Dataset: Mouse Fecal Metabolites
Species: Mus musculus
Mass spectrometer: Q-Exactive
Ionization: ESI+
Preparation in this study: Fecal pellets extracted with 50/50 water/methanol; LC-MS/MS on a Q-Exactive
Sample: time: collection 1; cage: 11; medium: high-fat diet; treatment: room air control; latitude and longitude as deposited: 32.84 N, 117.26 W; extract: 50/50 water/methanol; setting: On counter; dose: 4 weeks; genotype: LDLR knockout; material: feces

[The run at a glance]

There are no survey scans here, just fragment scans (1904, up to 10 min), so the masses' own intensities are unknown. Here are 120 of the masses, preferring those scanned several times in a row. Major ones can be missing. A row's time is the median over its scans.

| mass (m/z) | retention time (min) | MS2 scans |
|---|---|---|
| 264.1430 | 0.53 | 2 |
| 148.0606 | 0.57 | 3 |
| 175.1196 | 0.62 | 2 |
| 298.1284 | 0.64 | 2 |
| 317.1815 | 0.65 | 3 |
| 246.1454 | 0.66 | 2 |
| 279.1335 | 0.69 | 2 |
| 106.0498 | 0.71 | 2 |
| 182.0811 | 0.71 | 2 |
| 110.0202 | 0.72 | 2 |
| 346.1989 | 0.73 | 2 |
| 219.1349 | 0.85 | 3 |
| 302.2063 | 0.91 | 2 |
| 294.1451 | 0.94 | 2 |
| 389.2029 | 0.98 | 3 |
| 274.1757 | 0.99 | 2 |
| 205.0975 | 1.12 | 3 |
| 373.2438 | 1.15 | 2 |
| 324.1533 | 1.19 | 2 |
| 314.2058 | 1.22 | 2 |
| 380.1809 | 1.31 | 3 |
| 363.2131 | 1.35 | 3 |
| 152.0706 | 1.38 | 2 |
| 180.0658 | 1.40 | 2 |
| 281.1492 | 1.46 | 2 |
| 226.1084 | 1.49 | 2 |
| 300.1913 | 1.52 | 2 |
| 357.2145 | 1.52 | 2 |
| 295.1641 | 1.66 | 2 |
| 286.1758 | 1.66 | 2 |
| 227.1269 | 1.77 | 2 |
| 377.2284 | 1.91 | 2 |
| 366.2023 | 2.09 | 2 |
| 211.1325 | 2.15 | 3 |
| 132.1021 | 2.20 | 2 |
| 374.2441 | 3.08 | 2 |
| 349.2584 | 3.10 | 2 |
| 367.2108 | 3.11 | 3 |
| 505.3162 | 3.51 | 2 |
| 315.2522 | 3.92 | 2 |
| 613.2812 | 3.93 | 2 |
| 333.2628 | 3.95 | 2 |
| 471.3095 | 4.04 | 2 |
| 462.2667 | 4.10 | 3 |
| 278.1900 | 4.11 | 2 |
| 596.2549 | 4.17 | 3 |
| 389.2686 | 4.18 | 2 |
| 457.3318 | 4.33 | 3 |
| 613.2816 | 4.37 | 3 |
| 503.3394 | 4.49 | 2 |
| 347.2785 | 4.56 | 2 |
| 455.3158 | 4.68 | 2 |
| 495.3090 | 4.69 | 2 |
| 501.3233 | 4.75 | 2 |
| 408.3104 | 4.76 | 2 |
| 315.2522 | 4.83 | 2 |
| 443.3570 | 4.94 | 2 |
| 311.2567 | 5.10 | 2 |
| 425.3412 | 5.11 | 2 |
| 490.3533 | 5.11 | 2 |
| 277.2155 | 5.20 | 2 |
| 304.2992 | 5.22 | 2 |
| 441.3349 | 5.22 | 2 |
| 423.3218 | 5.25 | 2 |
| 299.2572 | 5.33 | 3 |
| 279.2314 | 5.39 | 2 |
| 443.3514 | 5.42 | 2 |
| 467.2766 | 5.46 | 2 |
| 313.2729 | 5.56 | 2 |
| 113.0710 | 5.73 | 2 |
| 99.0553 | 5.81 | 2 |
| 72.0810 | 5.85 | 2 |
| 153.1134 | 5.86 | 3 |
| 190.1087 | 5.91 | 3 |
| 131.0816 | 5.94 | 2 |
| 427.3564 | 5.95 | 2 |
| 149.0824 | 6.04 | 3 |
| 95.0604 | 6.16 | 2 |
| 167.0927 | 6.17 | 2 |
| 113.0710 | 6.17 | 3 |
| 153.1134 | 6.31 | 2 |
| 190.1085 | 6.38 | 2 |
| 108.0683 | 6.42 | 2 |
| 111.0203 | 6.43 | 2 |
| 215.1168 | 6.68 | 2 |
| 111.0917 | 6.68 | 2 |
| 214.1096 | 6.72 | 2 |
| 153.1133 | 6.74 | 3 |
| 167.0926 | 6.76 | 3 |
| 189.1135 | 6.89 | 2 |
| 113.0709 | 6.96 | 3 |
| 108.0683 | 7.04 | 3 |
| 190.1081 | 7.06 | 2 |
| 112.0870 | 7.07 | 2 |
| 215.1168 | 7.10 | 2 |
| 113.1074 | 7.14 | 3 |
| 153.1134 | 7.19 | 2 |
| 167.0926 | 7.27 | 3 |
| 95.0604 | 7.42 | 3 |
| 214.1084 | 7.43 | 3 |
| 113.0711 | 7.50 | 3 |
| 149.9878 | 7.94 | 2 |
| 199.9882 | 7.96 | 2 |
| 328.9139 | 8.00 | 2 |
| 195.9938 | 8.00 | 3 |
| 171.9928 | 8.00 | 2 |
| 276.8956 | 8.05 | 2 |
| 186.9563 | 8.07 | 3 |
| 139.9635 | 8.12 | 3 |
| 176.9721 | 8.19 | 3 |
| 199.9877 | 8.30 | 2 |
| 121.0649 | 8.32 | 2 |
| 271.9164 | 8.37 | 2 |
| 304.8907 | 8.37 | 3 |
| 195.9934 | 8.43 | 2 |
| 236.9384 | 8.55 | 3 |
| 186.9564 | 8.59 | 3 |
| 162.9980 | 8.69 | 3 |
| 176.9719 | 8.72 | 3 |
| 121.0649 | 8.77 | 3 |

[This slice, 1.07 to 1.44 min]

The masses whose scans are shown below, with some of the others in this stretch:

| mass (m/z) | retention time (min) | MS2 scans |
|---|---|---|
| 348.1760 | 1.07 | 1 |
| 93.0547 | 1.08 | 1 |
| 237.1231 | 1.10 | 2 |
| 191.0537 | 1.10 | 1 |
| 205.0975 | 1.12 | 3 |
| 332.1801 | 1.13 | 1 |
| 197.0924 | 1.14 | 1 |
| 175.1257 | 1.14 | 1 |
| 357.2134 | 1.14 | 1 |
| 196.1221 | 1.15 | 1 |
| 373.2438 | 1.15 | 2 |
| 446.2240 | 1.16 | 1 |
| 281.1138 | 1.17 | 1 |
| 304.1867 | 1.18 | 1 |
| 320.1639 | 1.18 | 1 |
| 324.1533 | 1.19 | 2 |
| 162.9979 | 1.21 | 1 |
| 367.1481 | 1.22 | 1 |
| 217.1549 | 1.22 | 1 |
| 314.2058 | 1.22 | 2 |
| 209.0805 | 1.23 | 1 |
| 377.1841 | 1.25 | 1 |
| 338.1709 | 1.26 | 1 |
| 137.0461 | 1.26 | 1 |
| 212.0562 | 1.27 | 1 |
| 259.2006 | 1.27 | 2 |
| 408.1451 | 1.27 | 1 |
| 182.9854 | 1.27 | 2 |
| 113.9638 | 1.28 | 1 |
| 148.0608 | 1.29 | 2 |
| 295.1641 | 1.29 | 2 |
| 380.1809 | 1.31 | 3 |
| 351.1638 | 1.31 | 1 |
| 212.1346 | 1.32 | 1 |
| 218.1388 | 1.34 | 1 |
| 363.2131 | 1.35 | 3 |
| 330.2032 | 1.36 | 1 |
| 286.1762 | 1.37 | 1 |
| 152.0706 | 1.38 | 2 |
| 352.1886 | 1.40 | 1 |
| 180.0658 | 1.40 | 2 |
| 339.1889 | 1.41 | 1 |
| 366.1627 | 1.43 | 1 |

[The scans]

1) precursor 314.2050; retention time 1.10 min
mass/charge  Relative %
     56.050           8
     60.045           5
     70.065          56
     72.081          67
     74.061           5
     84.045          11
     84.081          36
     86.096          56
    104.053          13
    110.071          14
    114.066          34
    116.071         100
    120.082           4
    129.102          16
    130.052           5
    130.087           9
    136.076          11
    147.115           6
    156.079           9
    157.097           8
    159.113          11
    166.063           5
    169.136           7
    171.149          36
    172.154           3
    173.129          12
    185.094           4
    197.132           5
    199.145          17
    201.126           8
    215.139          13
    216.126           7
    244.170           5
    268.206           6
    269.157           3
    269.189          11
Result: C15H28N3O4+; most likely C15H27N3O4 as [M+H]+. No structure assigned.
Fragment ions:
  56.050: C3H6N+
  60.045: C2H6NO+
  70.065: C4H8N+
  72.081: C4H10N+
  74.061: C3H8NO+
  84.045: C4H6NO+
  84.081: C5H10N+
  86.096: C5H12N+
  110.071: C5H8N3+
  114.066: C4H8N3O+
  116.071: C5H10NO2+
  129.102: C6H13N2O+
  130.052: C5H8NO3+
  130.087: C6H12NO2+
  136.076: C8H10NO+
  157.097: C7H13N2O2+
  159.113: C7H15N2O2+
  171.149: C9H19N2O+
  173.129: C8H17N2O2+
  185.094: C13H13O+
  199.145: C10H19N2O2+
  201.126: C14H17O+
  215.139: C10H19N2O3+ (C5H9NO lost)

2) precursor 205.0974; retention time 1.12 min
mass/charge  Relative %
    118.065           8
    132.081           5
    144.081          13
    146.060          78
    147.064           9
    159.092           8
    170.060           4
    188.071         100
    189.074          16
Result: Neutral formula C11H12N2O2 ([M+H]+); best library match Tryptophan, SMILES c1ccc2c(CC(N)C(=O)O)c[nH]c2c1. The isomer O=C(O)CNCc1c[nH]c2ccccc12 fits about as well. Belongs to Indoles and derivatives.
Fragment ions:
  118.065: C8H8N+ (C3H5NO2 lost)
  132.081: C9H10N+ (C2H3NO2 lost)
  144.081: C10H10N+ (CH3NO2 lost)
  146.060: C9H8NO+ (C2H5NO lost)
  159.092: C10H11N2+ (CH2O2 lost)
  170.060: C11H8NO+ (H2O + NH3 lost)
  188.071: C11H10NO2+ (NH3 lost)

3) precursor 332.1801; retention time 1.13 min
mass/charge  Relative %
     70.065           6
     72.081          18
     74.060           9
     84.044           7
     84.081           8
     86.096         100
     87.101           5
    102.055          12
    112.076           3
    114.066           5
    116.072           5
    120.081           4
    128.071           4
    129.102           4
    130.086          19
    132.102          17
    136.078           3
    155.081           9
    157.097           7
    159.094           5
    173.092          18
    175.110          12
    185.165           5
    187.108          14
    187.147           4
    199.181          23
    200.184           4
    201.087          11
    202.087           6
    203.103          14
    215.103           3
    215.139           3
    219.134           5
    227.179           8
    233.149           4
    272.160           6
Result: C14H26N3O6+; most likely C14H25N3O6 as [M+H]+. No structure assigned.
Fragment ions:
  70.065: C4H8N+
  72.081: C4H10N+
  74.060: C3H8NO+
  84.044: C4H6NO+
  84.081: C5H10N+
  86.096: C5H12N+
  102.055: C4H8NO2+
  114.066: C4H8N3O+
  116.072: C5H10NO2+
  120.081: C8H10N+
  128.071: C6H10NO2+
  129.102: C6H13N2O+
  130.086: C6H12NO2+
  132.102: C6H14NO2+
  155.081: C7H11N2O2+
  157.097: C7H13N2O2+
  173.092: C7H13N2O3+
  185.165: C10H21N2O+
  187.108: C8H15N2O3+
  199.181: C11H23N2O+
  201.087: C8H13N2O4+
  202.087: C12H12NO2+
  203.103: C8H15N2O4+
  219.134: C9H19N2O4+
  233.149: C10H21N2O4+ (C4H5NO2 lost)
  272.160: C12H22N3O4+ (C2H4O2 lost)

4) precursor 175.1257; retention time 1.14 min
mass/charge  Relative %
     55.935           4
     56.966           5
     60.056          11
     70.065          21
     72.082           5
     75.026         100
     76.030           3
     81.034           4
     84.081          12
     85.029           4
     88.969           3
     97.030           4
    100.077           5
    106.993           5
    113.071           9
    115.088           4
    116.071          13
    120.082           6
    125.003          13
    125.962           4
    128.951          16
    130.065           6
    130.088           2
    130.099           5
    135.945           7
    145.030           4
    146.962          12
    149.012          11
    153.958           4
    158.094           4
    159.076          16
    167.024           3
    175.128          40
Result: Best ion formula, uncertain: C8H19N2S+.
Fragment ions:
  70.065: C4H8N+
  72.082: C4H10N+
  75.026: C3H7S+
  84.081: C5H10N+ (C3H9NS lost)
  175.128: precursor

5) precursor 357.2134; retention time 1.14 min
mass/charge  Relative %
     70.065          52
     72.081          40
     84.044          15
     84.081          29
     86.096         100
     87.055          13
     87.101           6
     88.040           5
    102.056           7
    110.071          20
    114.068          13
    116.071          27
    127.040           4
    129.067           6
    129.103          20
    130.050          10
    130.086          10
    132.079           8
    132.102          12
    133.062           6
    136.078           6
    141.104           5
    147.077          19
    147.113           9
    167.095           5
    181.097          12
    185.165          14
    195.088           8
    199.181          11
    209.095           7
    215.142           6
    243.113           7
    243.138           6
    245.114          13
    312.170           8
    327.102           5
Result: Tentatively Gln-Leu-Pro, CC(C)CC(NC(=O)C(N)CCC(N)=O)C(=O)N1CCCC1C(=O)O or a related isomer (C16H28N4O5, [M+H]+).
Fragment ions:
  70.065: C4H8N+
  72.081: C4H10N+
  84.044: C4H6NO+
  84.081: C5H10N+
  86.096: C5H12N+
  87.055: C3H7N2O+
  88.040: C3H6NO2+
  102.056: C4H8NO2+
  110.071: C5H8N3+
  116.071: C5H10NO2+
  127.040: C6H7O3+
  129.067: C5H9N2O2+
  129.103: C6H13N2O+
  130.050: C5H8NO3+
  130.086: C6H12NO2+
  132.102: C6H14NO2+
  133.062: C4H9N2O3+
  147.077: C5H11N2O3+
  147.113: C6H15N2O2+
  181.097: C9H13N2O2+
  185.165: C10H21N2O+
  195.088: C8H11N4O2+
  199.181: C11H23N2O+
  243.113: C14H15N2O2+
  245.114: C10H17N2O5+

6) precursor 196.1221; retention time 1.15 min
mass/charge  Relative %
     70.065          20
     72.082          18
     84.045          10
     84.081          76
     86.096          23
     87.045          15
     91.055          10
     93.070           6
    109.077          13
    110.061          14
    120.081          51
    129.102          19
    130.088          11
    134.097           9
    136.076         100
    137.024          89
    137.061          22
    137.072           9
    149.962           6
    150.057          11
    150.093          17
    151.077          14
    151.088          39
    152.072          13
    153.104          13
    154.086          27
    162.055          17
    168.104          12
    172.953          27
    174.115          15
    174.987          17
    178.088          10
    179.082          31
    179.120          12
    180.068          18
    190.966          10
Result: Small ions: 153.104 C8H13N2O+, 130.088 C6H12NO2+, 109.077 C6H9N2+, 86.096 C5H12N+, 72.082 C4H10N+. Commonly read as 86.096 (leucine or isoleucine immonium), though other structures fit.

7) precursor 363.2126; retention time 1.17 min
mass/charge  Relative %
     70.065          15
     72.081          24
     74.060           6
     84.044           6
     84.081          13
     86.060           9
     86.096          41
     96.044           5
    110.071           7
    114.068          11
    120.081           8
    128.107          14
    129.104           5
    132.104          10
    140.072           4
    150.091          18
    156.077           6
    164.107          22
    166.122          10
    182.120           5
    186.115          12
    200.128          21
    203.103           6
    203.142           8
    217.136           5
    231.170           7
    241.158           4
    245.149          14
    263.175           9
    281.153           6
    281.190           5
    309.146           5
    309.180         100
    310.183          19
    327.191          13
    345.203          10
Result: C16H31N2O7+; most likely C16H30N2O7 as [M+H]+. No structure assigned.
Fragment ions:
  70.065: C4H8N+
  72.081: C4H10N+
  74.060: C3H8NO+
  84.044: C4H6NO+
  84.081: C5H10N+
  86.060: C4H8NO+
  86.096: C5H12N+
  96.044: C5H6NO+
  120.081: C8H10N+
  128.107: C7H14NO+
  129.104: C6H13N2O+
  132.104: C6H14NO2+
  140.072: C7H10NO2+
  150.091: C9H12NO+
  164.107: C10H14NO+
  166.122: C10H16NO+
  200.128: C10H18NO3+
  203.103: C8H15N2O4+
  203.142: C14H19O+
  231.170: C11H23N2O3+
  245.149: C11H21N2O4+
  263.175: C15H23N2O2+
  309.180: C16H25N2O4+ (3 H2O lost)
  327.191: C16H27N2O5+ (2 H2O lost)
  345.203: C16H29N2O6+ (H2O lost)

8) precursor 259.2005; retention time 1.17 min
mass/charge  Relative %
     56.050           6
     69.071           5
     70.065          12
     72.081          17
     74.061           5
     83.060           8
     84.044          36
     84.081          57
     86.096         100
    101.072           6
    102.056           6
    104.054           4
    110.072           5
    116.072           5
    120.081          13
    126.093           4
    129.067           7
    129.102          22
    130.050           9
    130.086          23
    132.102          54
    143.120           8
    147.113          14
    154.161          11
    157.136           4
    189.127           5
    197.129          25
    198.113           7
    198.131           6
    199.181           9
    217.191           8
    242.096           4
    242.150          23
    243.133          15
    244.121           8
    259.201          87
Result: C13H27N2O3+; most likely C13H26N2O3 as [M+H]+. No structure assigned. Class: Carboxylic acids and derivatives.
Fragment ions:
  56.050: C3H6N+
  69.071: C5H9+
  70.065: C4H8N+
  72.081: C4H10N+
  74.061: C3H8NO+
  83.060: C4H7N2+
  84.044: C4H6NO+
  84.081: C5H10N+
  86.096: C5H12N+
  101.072: C4H9N2O+
  102.056: C4H8NO2+
  116.072: C5H10NO2+
  120.081: C8H10N+
  126.093: C7H12NO+
  129.067: C5H9N2O2+
  129.102: C6H13N2O+
  130.050: C5H8NO3+
  130.086: C6H12NO2+
  132.102: C6H14NO2+
  147.113: C6H15N2O2+
  197.129: C10H17N2O2+
  199.181: C11H23N2O+ (C2H4O2 lost)
  217.191: C11H25N2O2+ (C2H2O lost)
  259.201: precursor

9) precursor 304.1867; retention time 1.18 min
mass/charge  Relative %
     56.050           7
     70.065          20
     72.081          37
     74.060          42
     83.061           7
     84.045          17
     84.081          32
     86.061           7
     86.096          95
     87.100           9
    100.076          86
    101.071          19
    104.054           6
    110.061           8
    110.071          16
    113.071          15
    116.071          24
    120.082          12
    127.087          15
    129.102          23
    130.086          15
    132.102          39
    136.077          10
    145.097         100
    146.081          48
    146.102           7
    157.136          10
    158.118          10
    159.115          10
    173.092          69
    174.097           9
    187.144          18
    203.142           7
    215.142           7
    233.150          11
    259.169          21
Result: C13H26N3O5+; most likely C13H25N3O5 as [M+H]+. No structure assigned.
Fragment ions:
  56.050: C3H6N+
  70.065: C4H8N+
  72.081: C4H10N+
  74.060: C3H8NO+
  83.061: C4H7N2+
  84.045: C4H6NO+
  84.081: C5H10N+
  86.061: C4H8NO+
  86.096: C5H12N+
  100.076: C5H10NO+
  101.071: C4H9N2O+
  110.061: C6H8NO+
  110.071: C5H8N3+
  113.071: C5H9N2O+
  116.071: C5H10NO2+
  120.082: C8H10N+
  127.087: C6H11N2O+
  129.102: C6H13N2O+
  130.086: C6H12NO2+
  132.102: C6H14NO2+
  136.077: C8H10NO+
  145.097: C6H13N2O2+
  146.081: C6H12NO3+
  158.118: C8H16NO2+
  173.092: C7H13N2O3+
  187.144: C9H19N2O2+
  233.150: C10H21N2O4+ (C3H5NO lost)

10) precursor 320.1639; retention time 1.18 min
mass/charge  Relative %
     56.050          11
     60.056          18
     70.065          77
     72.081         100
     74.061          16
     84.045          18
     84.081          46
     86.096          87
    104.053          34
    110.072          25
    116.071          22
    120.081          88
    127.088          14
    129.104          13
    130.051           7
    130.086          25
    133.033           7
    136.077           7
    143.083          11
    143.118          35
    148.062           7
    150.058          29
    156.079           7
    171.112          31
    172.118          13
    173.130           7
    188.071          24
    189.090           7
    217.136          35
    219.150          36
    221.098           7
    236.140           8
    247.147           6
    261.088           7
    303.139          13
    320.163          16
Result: Losses from the precursor: NH3 to 303.139. Formula candidates: C13H26N3O4S+ 0.65. Top candidate: [M+H]+ of C13H25N3O4S. If C13H26N3O4S+: fragments: 303.139 C13H23N2O4S+, 261.088 C10H17N2O4S+, 247.147 C11H23N2O2S+, 236.140 C12H18N3O2+, 219.150 C13H19N2O+, 217.136 C10H21N2OS+, 173.130 C8H17N2O2+, 171.112 C8H15N2O2+, 150.058 C5H12NO2S+, 148.062 C5H10NO4+, 143.118 C7H15N2O+, 143.083 C6H11N2O2+, 136.077 C8H10NO+, 133.033 C5H9O2S+, 130.086 C6H12NO2+, 130.051 C5H8NO3+, 129.104 C6H13N2O+, 127.088 C6H11N2O+, 120.081 C8H10N+, 116.071 C5H10NO2+, 110.072 C5H8N3+, 104.053 C4H10NS+, 86.096 C5H12N+, 84.081 C5H10N+, 84.045 C4H6NO+, 74.061 C3H8NO+, 72.081 C4H10N+, 70.065 C4H8N+, 56.050 C3H6N+.

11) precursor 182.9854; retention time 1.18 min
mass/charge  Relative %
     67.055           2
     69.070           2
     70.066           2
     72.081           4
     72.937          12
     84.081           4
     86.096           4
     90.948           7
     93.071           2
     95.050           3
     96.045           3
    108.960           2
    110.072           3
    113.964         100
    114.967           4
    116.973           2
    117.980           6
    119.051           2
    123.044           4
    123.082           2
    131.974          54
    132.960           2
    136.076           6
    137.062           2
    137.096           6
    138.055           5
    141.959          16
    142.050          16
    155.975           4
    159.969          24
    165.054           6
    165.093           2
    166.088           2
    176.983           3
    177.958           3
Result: Likely inorganic or metal-containing ion.

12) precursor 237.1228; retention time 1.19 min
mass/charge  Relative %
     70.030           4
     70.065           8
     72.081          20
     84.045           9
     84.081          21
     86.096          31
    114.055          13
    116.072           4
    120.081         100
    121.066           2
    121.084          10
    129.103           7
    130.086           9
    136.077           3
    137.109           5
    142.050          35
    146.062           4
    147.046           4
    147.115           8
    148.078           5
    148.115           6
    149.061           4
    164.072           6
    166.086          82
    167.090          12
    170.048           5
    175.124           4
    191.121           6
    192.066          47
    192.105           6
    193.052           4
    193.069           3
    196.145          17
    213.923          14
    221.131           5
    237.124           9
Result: The ion is C12H17N2O3+. Class: Carboxylic acids and derivatives.
Fragment ions:
  70.030: C3H4NO+
  70.065: C4H8N+
  72.081: C4H10N+
  84.045: C4H6NO+
  84.081: C5H10N+
  86.096: C5H12N+
  114.055: C5H8NO2+
  120.081: C8H10N+
  129.103: C6H13N2O+
  130.086: C6H12NO2+
  142.050: C6H8NO3+ (C6H9N lost)
  164.072: C9H10NO2+ (C3H7NO lost)
  166.086: C9H12NO2+ (C3H5NO lost)
  192.066: C10H10NO3+ (C2H7N lost)
  237.124: precursor
Ranked candidates for C12H16N2O3 [M+H]+:
  0.29 Ala-phe, CC(N)C(=O)NC(Cc1ccccc1)C(=O)O
  0.08 2-(ethylcarbamoylamino)-3-phenylpropanoic acid, CCNC(=O)NC(Cc1ccccc1)C(=O)O
  0.03 beta-Ala-Phe, NCCC(=O)NC(Cc1ccccc1)C(=O)O
  0.60 something else

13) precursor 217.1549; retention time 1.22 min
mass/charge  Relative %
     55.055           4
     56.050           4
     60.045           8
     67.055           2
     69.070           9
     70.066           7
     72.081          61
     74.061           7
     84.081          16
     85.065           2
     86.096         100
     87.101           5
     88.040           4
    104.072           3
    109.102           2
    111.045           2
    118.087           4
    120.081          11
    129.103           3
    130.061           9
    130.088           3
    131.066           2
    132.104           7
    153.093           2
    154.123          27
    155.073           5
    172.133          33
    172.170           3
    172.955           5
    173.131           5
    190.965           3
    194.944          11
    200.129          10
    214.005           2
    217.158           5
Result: C10H21N2O3+; most likely C10H20N2O3 as [M+H]+. No structure assigned. Class: Carboxylic acids and derivatives.
Fragment ions:
  55.055: C4H7+
  56.050: C3H6N+
  60.045: C2H6NO+
  69.070: C5H9+
  70.066: C4H8N+
  72.081: C4H10N+
  74.061: C3H8NO+
  84.081: C5H10N+
  86.096: C5H12N+
  120.081: C8H10N+
  132.104: C6H14NO2+ (C4H7NO lost)
  154.123: C9H16NO+ (CH5NO2 lost)
  172.133: C9H18NO2+ (CH3NO lost)
  200.129: C10H18NO3+ (NH3 lost)

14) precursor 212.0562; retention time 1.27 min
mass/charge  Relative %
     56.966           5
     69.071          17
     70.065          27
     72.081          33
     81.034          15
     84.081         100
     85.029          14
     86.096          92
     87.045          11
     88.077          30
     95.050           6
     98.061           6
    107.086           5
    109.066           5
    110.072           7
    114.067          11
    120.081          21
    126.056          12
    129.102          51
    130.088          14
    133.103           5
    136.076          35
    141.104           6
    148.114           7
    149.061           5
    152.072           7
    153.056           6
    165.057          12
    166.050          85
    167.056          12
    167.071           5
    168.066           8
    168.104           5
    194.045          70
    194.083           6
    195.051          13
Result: C9H10NO5+; most likely C9H9NO5 as [M+H]+. No structure assigned.

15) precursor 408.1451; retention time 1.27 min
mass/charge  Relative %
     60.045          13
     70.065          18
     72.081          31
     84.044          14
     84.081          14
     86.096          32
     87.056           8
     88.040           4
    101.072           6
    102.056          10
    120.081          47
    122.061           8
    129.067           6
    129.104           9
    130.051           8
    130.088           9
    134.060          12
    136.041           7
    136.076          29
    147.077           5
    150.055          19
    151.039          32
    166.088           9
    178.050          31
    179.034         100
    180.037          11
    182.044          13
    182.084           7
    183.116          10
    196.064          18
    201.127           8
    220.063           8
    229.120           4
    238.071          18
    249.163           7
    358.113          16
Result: C16H26NO11+; most likely C16H25NO11 as [M+H]+. No structure assigned. Class: Organooxygen compounds.
Fragment ions:
  60.045: C2H6NO+
  70.065: C4H8N+
  72.081: C4H10N+
  84.044: C4H6NO+
  84.081: C5H10N+
  86.096: C5H12N+
  102.056: C4H8NO2+
  120.081: C8H10N+
  122.061: C7H8NO+
  130.051: C5H8NO3+
  130.088: C6H12NO2+
  134.060: C8H8NO+
  136.076: C8H10NO+
  150.055: C8H8NO2+
  151.039: C8H7O3+
  166.088: C9H12NO2+
  178.050: C9H8NO3+
  179.034: C9H7O4+
  182.044: C8H8NO4+
  183.116: C14H15+
  201.127: C14H17O+
  358.113: C15H20NO9+
Ranked candidates for C16H25NO11 [M+H]+:
  0.06 COC1(C(=O)O)CC(O)C(NC(C)=O)C(C(OC(C)=O)C(O)COC(C)=O)O1 (in silico)
  0.03 COC1(C(=O)O)CC(OC(C)=O)C(NC(C)=O)C(C(O)C(O)COC(C)=O)O1
  0.03 COC(COC(C)=O)C(OC(C)=O)C1OC(O)(C(=O)O)CC(O)C1NC(C)=O (in silico)
  0.88 something else

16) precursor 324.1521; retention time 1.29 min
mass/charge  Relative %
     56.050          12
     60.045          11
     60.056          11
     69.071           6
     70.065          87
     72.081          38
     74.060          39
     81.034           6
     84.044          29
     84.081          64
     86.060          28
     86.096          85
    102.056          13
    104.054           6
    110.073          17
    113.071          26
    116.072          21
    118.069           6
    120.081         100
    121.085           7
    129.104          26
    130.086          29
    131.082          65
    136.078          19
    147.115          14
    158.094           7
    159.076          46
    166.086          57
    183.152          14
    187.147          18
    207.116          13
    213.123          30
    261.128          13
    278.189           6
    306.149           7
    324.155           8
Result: C15H22N3O5+; most likely C15H21N3O5 as [M+H]+. No structure assigned.
Fragment ions:
  56.050: C3H6N+
  60.045: C2H6NO+
  69.071: C5H9+
  70.065: C4H8N+
  72.081: C4H10N+
  74.060: C3H8NO+
  81.034: C5H5O+
  84.044: C4H6NO+
  84.081: C5H10N+
  86.060: C4H8NO+
  86.096: C5H12N+
  102.056: C4H8NO2+
  113.071: C5H9N2O+
  116.072: C5H10NO2+
  120.081: C8H10N+
  129.104: C6H13N2O+
  130.086: C6H12NO2+
  131.082: C5H11N2O2+
  159.076: C6H11N2O3+
  166.086: C9H12NO2+
  187.147: C14H19+
  213.123: C10H17N2O3+
  324.155: precursor
Ranked candidates for C15H21N3O5 [M+H]+:
  0.22 Gly-Thr-Phe, CC(O)C(NC(=O)CN)C(=O)NC(Cc1ccccc1)C(=O)O
  0.05 Thr-Gly-Phe, CC(O)C(N)C(=O)NCC(=O)NC(Cc1ccccc1)C(=O)O
  0.73 something else

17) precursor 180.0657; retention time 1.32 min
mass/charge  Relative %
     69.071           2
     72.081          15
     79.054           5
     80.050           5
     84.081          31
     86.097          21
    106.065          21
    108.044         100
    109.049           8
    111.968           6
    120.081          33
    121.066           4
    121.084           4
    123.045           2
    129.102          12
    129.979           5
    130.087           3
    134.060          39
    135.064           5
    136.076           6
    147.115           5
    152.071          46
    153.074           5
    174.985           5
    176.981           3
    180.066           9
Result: The ion is C9H10NO3+.
Fragment ions:
  79.054: C6H7+
  80.050: C5H6N+
  106.065: C7H8N+ (C2H2O3 lost)
  108.044: C6H6NO+ (C3H4O2 lost)
  121.066: C8H9O+ (CHNO2 lost)
  134.060: C8H8NO+ (CH2O2 lost)
  136.076: C8H10NO+ (CO2 lost)
  152.071: C8H10NO2+ (CO lost)
  180.066: precursor
Ranked candidates:
  0.12 2-[2-formyl-5-(hydroxymethyl)pyrrol-1-yl]propanoic acid, CC(C(=O)O)n1c(C=O)ccc1CO as [M+H-H2O]+ (in silico)
  0.08 CC1C(=O)OCc2ccc(C=O)n21 as [M+H]+
  0.80 something else

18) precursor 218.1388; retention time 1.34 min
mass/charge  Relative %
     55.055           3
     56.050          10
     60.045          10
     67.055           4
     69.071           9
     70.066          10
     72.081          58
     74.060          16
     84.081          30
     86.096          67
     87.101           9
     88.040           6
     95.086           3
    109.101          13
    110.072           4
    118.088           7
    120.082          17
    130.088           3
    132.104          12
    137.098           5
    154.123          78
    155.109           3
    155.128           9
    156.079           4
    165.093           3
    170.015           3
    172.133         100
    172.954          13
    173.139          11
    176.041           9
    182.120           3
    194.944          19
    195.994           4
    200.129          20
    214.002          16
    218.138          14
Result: The ion is C10H20NO4+. Class: Carboxylic acids and derivatives.
Fragment ions:
  56.050: C3H6N+
  60.045: C2H6NO+
  69.071: C5H9+
  70.066: C4H8N+
  72.081: C4H10N+
  74.060: C3H8NO+
  84.081: C5H10N+
  86.096: C5H12N+
  88.040: C3H6NO2+
  109.101: C8H13+
  118.088: C5H12NO2+
  120.082: C8H10N+
  137.098: C9H13O+
  154.123: C9H16NO+ (CH2O2 + H2O lost)
  172.133: C9H18NO2+ (CH2O2 lost)
  200.129: C10H18NO3+ (H2O lost)
  218.138: precursor

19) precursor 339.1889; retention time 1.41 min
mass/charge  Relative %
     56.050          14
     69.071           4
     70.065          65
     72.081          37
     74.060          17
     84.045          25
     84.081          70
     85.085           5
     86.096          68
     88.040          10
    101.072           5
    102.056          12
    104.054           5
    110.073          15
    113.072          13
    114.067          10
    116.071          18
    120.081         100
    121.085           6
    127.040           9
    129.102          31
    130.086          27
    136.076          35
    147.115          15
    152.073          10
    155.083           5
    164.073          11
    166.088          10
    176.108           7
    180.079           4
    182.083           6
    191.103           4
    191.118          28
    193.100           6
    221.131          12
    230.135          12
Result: Best ion formula, uncertain: C17H27N2O5+.
Fragment ions:
  56.050: C3H6N+
  69.071: C5H9+
  70.065: C4H8N+
  72.081: C4H10N+
  74.060: C3H8NO+
  84.045: C4H6NO+
  84.081: C5H10N+
  86.096: C5H12N+
  88.040: C3H6NO2+
  101.072: C4H9N2O+
  102.056: C4H8NO2+
  113.072: C5H9N2O+
  116.071: C5H10NO2+
  120.081: C8H10N+
  127.040: C6H7O3+
  129.102: C6H13N2O+
  130.086: C6H12NO2+
  136.076: C8H10NO+
  147.115: C6H15N2O2+
  155.083: C7H11N2O2+
  176.108: C11H14NO+
  191.103: C7H15N2O4+
  191.118: C11H15N2O+
  193.100: C15H13+

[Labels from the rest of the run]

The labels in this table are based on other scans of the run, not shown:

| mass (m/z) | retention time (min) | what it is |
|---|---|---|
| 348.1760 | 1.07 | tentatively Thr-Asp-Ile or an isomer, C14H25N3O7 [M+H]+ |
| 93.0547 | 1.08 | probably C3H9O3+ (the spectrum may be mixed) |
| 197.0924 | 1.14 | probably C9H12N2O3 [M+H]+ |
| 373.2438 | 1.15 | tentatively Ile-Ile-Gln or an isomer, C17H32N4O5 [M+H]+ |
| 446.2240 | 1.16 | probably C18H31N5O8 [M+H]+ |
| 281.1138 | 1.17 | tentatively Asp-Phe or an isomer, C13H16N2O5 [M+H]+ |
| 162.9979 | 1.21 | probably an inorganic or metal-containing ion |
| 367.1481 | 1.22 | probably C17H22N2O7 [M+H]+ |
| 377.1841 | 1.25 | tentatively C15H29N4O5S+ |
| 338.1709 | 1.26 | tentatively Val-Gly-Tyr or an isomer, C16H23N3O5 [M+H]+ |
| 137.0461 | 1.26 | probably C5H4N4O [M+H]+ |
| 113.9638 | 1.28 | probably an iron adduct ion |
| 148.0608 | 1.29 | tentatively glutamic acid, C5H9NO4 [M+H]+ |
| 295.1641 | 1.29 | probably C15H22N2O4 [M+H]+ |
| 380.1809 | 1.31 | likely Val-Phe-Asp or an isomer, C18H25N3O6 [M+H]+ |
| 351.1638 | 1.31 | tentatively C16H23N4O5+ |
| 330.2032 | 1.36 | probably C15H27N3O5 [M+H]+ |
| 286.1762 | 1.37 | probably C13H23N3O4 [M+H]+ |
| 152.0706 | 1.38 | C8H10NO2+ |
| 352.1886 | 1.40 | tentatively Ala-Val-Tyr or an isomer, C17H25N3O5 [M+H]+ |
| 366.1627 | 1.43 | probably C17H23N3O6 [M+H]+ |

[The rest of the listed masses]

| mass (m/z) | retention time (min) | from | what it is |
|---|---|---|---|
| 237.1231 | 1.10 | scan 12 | C12H17N2O3+ |
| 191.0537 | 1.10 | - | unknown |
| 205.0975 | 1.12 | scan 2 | putatively Tryptophan or an isomer, C11H12N2O2 [M+H]+ |
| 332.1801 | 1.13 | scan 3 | probably C14H25N3O6 [M+H]+ |
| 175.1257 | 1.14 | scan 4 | tentatively C8H19N2S+ |
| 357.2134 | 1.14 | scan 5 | tentatively Gln-Leu-Pro or an isomer, C16H28N4O5 [M+H]+ |
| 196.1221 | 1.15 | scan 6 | unknown |
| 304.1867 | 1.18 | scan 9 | probably C13H25N3O5 [M+H]+ |
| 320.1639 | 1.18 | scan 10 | unknown |
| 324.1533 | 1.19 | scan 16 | probably C15H21N3O5 [M+H]+ |
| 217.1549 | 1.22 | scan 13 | probably C10H20N2O3 [M+H]+ |
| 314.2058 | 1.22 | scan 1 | probably C15H27N3O4 [M+H]+ |
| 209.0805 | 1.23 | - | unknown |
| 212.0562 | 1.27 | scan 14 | probably C9H9NO5 [M+H]+ |
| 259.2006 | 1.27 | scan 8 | probably C13H26N2O3 [M+H]+ |
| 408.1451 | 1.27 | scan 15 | probably C16H25NO11 [M+H]+ |
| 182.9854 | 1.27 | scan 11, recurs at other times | probably an inorganic or metal-containing ion (perhaps background, or a peak's tail) |
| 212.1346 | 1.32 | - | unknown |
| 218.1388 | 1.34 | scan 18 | C10H20NO4+ |
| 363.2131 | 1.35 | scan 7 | probably C16H30N2O7 [M+H]+ |
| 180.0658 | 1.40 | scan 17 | C9H10NO3+ |
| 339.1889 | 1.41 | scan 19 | tentatively C17H27N2O5+ |